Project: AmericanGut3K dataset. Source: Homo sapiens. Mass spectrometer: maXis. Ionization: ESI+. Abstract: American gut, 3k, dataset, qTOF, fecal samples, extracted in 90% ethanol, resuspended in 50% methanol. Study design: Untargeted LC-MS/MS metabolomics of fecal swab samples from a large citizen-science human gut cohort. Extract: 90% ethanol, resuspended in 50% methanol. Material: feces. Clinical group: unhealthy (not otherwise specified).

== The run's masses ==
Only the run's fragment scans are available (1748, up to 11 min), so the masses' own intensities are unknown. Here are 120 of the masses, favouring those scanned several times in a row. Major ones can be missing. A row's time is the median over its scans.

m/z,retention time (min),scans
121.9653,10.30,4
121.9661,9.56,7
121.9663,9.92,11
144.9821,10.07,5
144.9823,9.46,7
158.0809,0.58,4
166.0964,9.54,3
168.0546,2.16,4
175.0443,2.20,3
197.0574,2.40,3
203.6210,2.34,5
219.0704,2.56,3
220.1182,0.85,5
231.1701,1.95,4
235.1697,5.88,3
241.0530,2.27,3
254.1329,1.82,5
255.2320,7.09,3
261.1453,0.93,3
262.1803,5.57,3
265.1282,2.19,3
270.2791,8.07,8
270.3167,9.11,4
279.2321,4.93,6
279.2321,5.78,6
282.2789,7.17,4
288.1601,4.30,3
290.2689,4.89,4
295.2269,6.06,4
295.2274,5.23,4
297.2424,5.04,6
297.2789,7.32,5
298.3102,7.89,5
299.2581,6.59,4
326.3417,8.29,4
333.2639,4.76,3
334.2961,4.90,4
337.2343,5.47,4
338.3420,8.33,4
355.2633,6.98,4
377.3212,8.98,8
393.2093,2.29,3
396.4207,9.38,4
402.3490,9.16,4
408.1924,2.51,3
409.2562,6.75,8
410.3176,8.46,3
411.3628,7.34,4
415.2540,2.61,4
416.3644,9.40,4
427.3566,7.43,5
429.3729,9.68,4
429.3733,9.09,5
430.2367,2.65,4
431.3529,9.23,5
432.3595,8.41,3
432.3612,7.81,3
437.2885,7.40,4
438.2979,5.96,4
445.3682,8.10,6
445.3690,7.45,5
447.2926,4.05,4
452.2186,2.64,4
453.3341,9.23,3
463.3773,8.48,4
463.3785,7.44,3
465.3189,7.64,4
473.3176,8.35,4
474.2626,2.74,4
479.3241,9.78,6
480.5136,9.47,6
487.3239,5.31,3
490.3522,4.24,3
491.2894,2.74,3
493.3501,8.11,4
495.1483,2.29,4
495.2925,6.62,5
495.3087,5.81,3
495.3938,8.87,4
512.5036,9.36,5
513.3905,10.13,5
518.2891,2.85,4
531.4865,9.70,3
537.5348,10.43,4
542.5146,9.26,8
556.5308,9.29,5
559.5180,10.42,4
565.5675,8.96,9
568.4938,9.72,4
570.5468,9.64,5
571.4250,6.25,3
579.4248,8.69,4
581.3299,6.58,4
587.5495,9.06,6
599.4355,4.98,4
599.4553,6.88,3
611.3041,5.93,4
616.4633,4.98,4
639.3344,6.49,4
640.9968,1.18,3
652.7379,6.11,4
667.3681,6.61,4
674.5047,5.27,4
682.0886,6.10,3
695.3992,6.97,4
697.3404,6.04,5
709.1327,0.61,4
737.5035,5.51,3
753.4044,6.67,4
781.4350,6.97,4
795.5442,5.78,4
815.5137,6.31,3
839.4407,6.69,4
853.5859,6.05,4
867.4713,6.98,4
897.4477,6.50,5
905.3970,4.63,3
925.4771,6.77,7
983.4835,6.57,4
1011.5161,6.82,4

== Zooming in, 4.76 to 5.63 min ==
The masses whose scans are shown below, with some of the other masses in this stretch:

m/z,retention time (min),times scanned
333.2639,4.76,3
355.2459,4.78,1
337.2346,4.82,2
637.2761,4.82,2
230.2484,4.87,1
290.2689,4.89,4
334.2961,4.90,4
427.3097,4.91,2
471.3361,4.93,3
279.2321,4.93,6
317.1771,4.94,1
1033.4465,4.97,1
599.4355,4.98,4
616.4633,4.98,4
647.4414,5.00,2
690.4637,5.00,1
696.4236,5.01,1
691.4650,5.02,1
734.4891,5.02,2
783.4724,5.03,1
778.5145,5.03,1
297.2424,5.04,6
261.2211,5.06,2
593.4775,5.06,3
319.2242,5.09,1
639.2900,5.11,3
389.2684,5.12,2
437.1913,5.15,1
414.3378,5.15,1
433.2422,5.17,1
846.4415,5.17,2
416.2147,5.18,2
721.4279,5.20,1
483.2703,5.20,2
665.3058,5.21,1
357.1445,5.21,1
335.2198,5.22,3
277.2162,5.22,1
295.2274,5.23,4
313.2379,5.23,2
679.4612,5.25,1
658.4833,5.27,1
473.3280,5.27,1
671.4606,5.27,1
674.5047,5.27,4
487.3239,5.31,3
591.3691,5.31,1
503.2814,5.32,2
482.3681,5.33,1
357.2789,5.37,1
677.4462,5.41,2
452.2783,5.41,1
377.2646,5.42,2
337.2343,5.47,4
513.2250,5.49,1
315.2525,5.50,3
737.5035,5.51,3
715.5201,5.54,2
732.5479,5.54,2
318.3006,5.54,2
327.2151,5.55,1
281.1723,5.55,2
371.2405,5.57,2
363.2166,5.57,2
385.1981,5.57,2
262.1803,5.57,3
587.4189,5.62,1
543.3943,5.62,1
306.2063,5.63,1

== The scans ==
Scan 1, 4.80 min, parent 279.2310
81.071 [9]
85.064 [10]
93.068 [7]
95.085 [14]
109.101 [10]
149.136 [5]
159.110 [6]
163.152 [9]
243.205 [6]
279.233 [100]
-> The ion is C18H31O2+.

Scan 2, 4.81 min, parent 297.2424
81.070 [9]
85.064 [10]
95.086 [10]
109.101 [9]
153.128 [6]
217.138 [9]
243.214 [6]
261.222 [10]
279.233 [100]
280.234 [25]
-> The ion is C18H33O3+.
Annotated peaks:
81.070 C6H9+
85.064 C5H9O+
95.086 C7H11+
109.101 C8H13+
261.222 C18H29O+ loss of 2 H2O
279.233 C18H31O2+ loss of H2O

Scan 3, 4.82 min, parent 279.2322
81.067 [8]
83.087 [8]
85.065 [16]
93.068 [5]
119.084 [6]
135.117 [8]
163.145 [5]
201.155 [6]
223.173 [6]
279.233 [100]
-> The ion is C18H31O2+.

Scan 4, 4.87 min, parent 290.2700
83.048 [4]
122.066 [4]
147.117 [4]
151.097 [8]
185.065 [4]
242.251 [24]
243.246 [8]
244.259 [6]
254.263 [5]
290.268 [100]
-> The ion is C16H36NO3+. A better scan would help confirm this.

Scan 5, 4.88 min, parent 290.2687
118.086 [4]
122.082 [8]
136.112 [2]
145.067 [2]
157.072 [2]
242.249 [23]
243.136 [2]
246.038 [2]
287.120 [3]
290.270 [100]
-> Ion formula probably C16H36NO3+.
Annotated peaks:
118.086 C5H12NO2+
122.082 C4H12NO3+
136.112 C9H14N+
242.249 C15H32NO+ loss of CH4O2
290.270 C16H36NO3+ (precursor)

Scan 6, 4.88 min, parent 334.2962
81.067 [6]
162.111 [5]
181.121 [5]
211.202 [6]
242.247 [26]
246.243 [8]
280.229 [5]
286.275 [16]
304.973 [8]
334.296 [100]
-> Ion formula probably C18H40NO4+. A better scan would help confirm this.

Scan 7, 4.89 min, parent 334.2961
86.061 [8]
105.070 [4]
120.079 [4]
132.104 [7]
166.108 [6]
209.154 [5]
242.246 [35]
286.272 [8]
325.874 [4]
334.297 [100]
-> Ion formula probably C18H40NO4+. A better scan would help confirm this.

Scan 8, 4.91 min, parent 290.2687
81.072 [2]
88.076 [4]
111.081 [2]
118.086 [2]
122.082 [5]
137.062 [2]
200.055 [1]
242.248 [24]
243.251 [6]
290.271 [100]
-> Small ions: 122.082 C4H12NO3+, 118.086 C5H12NO2+, 88.076 C4H10NO+. Formula candidates: C16H36NO3+ 0.45.

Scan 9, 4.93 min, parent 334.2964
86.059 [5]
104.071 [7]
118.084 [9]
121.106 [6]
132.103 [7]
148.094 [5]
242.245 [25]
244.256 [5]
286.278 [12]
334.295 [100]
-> Ion formula probably C18H40NO4+. A better scan would help confirm this.

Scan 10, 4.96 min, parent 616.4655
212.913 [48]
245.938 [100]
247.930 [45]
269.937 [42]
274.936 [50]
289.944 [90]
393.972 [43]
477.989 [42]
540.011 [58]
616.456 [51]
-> Unknown.

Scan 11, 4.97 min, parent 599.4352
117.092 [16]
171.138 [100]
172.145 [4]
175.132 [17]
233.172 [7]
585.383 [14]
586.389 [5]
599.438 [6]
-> [M+H]+ of C30H62O11; a weak lead is PPG (10), CC(O)COC(C)COC(C)COC(C)COC(C)COC(C)COC(C)COC(C)COC(C)COC(C)CO or something close to it. A better scan would help confirm this.
Annotated peaks:
117.092 C6H13O2+
171.138 C10H19O2+
175.132 C9H19O3+
599.438 C30H63O11+ (precursor)
Structure candidates for C30H62O11 [M+H]+, most likely first:
PPG (10), CC(O)COC(C)COC(C)COC(C)COC(C)COC(C)COC(C)COC(C)COC(C)COC(C)CO 0.46
CC(O)COC(C)COC(C)COC(C)COC(C)COCC(C)OCC(C)OCC(C)OCC(C)OCC(C)O 0.16
none of these 0.38

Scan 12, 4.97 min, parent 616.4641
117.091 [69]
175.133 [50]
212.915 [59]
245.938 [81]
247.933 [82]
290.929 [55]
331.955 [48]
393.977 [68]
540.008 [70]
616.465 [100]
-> Elutes with scan 11, and the two masses fit one molecule, C30H62O11, as [M+H]+ there and [M+NH4]+ here. So this ion is probably C30H66NO11+.

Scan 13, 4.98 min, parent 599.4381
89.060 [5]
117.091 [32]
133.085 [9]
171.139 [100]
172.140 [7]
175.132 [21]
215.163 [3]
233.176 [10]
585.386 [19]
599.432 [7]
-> The ion is C30H63O11+. A better scan would help confirm this.

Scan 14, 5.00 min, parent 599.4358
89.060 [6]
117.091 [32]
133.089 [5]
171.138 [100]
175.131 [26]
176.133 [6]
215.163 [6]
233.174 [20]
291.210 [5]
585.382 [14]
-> [M+H]+ of C30H62O11; probably PPG (10), CC(O)COC(C)COC(C)COC(C)COC(C)COC(C)COC(C)COC(C)COC(C)COC(C)CO or a near isomer. A better scan would help confirm this.
Annotated peaks:
89.060 C4H9O2+
117.091 C6H13O2+
171.138 C10H19O2+
215.163 C12H23O3+
233.174 C12H25O4+
291.210 C22H27+
Structure candidates for C30H62O11 [M+H]+, most likely first:
PPG (10), CC(O)COC(C)COC(C)COC(C)COC(C)COC(C)COC(C)COC(C)COC(C)COC(C)CO 0.35
CC(O)COC(C)COC(C)COC(C)COC(C)COCC(C)OCC(C)OCC(C)OCC(C)OCC(C)O 0.15
none of these 0.50

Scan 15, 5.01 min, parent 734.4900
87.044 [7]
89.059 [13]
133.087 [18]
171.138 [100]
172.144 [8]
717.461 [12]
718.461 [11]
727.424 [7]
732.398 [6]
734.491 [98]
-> [M+NH4]+ of C34H68O15; best candidate, uncertain: CCCCCCCC(=O)OCCOCCOCCOCCOCCOCCOCCOCCOCCOCCOCCOCCOCCO. A better scan would help confirm this.
Annotated peaks:
87.044 C4H7O2+
89.059 C4H9O2+
171.138 C10H19O2+
717.461 C34H69O15+ loss of NH3
718.461 C33H68NO15+ loss of CH4
734.491 C34H72NO15+ (precursor)
Structure candidates for C34H68O15 [M+NH4]+, most likely first:
CCCCCCCC(=O)OCCOCCOCCOCCOCCOCCOCCOCCOCCOCCOCCOCCOCCO 0.65
CCCCC(CC)C(=O)OCCOCCOCCOCCOCCOCCOCCOCCOCCOCCOCCOCCOCCO 0.03
none of these 0.32

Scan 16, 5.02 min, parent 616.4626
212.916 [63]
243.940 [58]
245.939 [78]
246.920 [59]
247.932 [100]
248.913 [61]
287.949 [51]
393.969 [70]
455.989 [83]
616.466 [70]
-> Elutes with scan 14, and the two masses fit one molecule, C30H62O11, as [M+H]+ there and [M+NH4]+ here. So this ion is probably C30H66NO11+.

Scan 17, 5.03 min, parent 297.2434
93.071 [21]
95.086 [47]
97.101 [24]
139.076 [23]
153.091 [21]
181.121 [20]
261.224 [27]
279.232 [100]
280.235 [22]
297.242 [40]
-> The ion is C18H33O3+.
Annotated peaks:
95.086 C7H11+
97.101 C7H13+
153.091 C9H13O2+
181.121 C11H17O2+
279.232 C18H31O2+ loss of H2O
297.242 C18H33O3+ (precursor)

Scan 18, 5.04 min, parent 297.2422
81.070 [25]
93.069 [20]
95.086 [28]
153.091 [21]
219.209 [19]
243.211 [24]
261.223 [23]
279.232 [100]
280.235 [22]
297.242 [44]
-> The ion is C18H33O3+.
Annotated peaks:
81.070 C6H9+
93.069 C7H9+
95.086 C7H11+
153.091 C9H13O2+
219.209 C16H27+ loss of C2H6O3
243.211 C18H27+ loss of 3 H2O
279.232 C18H31O2+ loss of H2O
297.242 C18H33O3+ (precursor)

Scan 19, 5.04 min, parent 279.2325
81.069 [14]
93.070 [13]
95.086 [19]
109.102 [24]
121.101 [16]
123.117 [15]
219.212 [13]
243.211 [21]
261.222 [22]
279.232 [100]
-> The ion is C18H31O2+.
Annotated peaks:
81.069 C6H9+
93.070 C7H9+
95.086 C7H11+
109.102 C8H13+
121.101 C9H13+
123.117 C9H15+
243.211 C18H27+ loss of 2 H2O
261.222 C18H29O+ loss of H2O
279.232 C18H31O2+ (precursor)

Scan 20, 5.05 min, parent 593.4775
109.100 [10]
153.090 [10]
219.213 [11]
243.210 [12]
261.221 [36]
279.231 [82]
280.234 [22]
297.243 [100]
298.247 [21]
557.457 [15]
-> The ion is C36H65O6+.
Annotated peaks:
109.100 C8H13+
153.090 C9H13O2+
243.210 C18H27+
261.221 C18H29O+
279.231 C18H31O2+
297.243 C18H33O3+
557.457 C36H61O4+ loss of 2 H2O

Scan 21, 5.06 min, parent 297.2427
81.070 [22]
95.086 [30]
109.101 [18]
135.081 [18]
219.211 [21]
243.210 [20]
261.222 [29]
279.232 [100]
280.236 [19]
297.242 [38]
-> The ion is C18H33O3+.
Annotated peaks:
81.070 C6H9+
95.086 C7H11+
109.101 C8H13+
135.081 C9H11O+
219.211 C16H27+ loss of C2H6O3
243.210 C18H27+ loss of 3 H2O
261.222 C18H29O+ loss of 2 H2O
279.232 C18H31O2+ loss of H2O
297.242 C18H33O3+ (precursor)

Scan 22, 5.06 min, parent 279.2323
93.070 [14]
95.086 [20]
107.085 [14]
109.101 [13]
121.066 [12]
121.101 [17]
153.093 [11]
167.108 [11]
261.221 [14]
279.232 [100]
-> The ion is C18H31O2+.
Annotated peaks:
93.070 C7H9+
107.085 C8H11+
109.101 C8H13+
121.101 C9H13+
261.221 C18H29O+ loss of H2O
279.232 C18H31O2+ (precursor)

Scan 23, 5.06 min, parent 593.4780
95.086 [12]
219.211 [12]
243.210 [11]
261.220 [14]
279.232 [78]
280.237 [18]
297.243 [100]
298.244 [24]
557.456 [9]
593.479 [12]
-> The ion is C36H65O6+.
Annotated peaks:
95.086 C7H11+
219.211 C16H27+
243.210 C18H27+
261.220 C18H29O+
279.232 C18H31O2+
297.243 C18H33O3+
557.456 C36H61O4+ loss of 2 H2O
593.479 C36H65O6+ (precursor)

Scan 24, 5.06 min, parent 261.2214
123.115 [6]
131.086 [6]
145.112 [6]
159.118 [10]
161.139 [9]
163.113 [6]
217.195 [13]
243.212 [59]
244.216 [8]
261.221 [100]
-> The ion is C18H29O+.
Annotated peaks:
131.086 C10H11+
217.195 C16H25+ loss of C2H4O
243.212 C18H27+ loss of H2O
261.221 C18H29O+ (precursor)

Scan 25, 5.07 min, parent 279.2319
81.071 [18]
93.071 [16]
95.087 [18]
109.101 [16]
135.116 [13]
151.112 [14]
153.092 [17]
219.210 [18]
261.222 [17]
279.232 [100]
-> The ion is C18H31O2+.

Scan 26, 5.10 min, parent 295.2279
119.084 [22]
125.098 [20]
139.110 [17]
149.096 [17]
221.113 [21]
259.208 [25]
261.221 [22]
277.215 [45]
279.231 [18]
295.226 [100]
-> Ion formula probably C18H31O3+.

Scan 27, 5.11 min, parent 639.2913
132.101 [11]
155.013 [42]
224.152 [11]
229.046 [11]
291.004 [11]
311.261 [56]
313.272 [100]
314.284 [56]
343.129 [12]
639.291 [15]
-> Unassigned.

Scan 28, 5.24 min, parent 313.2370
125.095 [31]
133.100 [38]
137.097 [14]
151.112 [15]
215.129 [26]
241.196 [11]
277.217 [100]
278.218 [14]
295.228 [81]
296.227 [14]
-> The ion is C18H33O4+.
Annotated peaks:
125.095 C8H13O+
151.112 C10H15O+
241.196 C18H25+
277.217 C18H29O2+ loss of 2 H2O
295.228 C18H31O3+ loss of H2O

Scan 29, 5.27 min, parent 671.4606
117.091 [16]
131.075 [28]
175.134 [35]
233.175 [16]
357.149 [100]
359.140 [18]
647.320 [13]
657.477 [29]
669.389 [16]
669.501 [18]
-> Ion formula probably C33H67O13+. Another ion of the same compound would help confirm this.

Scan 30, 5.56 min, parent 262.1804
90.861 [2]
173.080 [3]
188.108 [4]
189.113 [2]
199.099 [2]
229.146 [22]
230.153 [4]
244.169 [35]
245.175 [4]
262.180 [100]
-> The ion is C16H24NO2+. A better scan would help confirm this.
Annotated peaks:
229.146 C15H19NO+•
230.153 C15H20NO+ loss of CH4O
244.169 C16H22NO+ loss of H2O
262.180 C16H24NO2+ (precursor)

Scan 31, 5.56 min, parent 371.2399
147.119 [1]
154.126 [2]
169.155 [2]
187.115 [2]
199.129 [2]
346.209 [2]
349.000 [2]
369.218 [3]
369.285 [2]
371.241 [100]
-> Ion formula probably C18H36NaO6+. A better scan would help confirm this.

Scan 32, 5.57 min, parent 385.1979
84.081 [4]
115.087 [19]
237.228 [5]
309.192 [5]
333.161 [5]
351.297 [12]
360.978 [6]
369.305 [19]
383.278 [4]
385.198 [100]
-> Small ions: 115.087 C5H11N2O+, 84.081 C5H10N+. Often a marker: 84.081 (lysine or pipecolate immonium); isomers are possible.

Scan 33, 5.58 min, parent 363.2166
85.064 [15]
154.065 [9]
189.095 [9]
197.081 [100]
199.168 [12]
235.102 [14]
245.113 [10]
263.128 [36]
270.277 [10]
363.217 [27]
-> Ion formula probably C21H31O5+.
Annotated peaks:
85.064 C5H9O+
197.081 C10H13O4+
199.168 C12H23O2+
263.128 C15H19O4+
363.217 C21H31O5+ (precursor)

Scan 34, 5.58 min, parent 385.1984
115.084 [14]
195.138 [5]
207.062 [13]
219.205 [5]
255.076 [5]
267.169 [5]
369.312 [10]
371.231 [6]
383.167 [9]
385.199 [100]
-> Ion formula probably C21H30NaO5+.

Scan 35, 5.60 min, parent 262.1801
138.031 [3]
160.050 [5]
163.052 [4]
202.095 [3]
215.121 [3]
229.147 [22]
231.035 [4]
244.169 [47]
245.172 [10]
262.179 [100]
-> The ion is C16H24NO2+. A better scan would help confirm this.
Annotated peaks:
229.147 C15H19NO+•
244.169 C16H22NO+ loss of H2O
262.179 C16H24NO2+ (precursor)
Structure candidates for C16H23NO2 [M+H]+, most likely first:
CC1CC2(O)CC(=O)C3=CCCN4CCCC2C34C1 0.21
Inundatine, CC1CC2CC(=O)C34CC(O)CN5CC3CC2C54C1 0.04
Acrifoline, CC1CC23C4=CCCN2CCCC3C(O)CC4C1=O 0.03
none of these 0.72

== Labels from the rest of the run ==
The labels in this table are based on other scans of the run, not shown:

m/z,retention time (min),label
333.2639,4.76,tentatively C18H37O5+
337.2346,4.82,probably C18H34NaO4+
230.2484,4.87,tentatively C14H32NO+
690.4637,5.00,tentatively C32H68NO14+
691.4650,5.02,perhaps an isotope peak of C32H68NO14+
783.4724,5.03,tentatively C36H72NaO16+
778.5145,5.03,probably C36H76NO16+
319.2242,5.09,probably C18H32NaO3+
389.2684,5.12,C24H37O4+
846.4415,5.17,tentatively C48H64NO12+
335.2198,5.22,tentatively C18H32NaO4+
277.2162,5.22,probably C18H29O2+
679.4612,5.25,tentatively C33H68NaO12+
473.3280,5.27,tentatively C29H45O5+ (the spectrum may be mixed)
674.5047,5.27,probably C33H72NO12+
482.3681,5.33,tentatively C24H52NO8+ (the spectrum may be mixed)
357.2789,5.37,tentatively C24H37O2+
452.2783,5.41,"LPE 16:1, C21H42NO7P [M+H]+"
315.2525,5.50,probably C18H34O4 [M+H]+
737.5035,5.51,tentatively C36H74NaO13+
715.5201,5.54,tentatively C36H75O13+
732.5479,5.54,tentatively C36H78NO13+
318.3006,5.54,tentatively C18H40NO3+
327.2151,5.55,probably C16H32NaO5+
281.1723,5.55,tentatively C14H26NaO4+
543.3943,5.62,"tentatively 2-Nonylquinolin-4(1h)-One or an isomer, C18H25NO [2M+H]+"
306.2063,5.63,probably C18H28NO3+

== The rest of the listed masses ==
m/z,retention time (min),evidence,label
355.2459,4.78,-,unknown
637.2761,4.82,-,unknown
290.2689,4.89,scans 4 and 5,probably C16H36NO3+
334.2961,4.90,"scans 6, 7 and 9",tentatively C18H40NO4+
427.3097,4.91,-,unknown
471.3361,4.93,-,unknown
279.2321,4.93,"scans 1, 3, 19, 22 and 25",probably C18H31O2+
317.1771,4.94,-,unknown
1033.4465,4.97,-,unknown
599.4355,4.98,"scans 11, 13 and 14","likely PPG (10) or an isomer, C30H62O11 [M+H]+, usually a lab contaminant"
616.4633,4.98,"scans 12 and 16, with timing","probably [M+NH4]+ of the molecule that gives 599.4355 (likely PPG (10) or an isomer), usually a lab contaminant"
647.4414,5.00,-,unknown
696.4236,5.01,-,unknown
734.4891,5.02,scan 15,"tentatively CCCCCCCC(=O)OCCOCCOCCOCCOCCOCCOCCOCCOCCOCCOCCOCCOCCO, C34H68O15 [M+NH4]+, usually a lab contaminant"
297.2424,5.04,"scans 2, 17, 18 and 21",C18H33O3+
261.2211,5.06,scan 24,C18H29O+
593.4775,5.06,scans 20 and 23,C36H65O6+
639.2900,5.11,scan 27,unknown
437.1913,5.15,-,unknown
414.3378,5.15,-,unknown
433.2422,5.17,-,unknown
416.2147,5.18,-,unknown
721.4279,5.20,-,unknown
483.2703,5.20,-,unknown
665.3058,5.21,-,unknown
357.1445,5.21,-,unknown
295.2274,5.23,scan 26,tentatively C18H31O3+
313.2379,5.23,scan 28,C18H33O4+
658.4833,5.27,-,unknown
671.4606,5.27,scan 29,tentatively C33H67O13+
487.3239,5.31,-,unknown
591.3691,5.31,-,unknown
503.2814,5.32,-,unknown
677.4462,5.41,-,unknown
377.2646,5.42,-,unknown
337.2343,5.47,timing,probably [M+Na]+ of the molecule that gives 315.2525 (C18H34O4)
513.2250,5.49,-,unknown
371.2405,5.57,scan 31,tentatively C18H36NaO6+
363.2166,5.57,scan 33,tentatively C21H31O5+
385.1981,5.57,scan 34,tentatively C21H30NaO5+
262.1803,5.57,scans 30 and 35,probably C16H24NO2+
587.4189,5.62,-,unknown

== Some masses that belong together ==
- At 4.98 min, 2 masses probably come from one molecule, likely PPG (10) or an isomer (C30H62O11), usually a lab contaminant: 599.4355 [M+H]+ and 616.4633 [M+NH4]+.
- At 5.50 min, 2 masses probably come from one molecule, C18H34O4: 315.2525 [M+H]+ and 337.2343 [M+Na]+.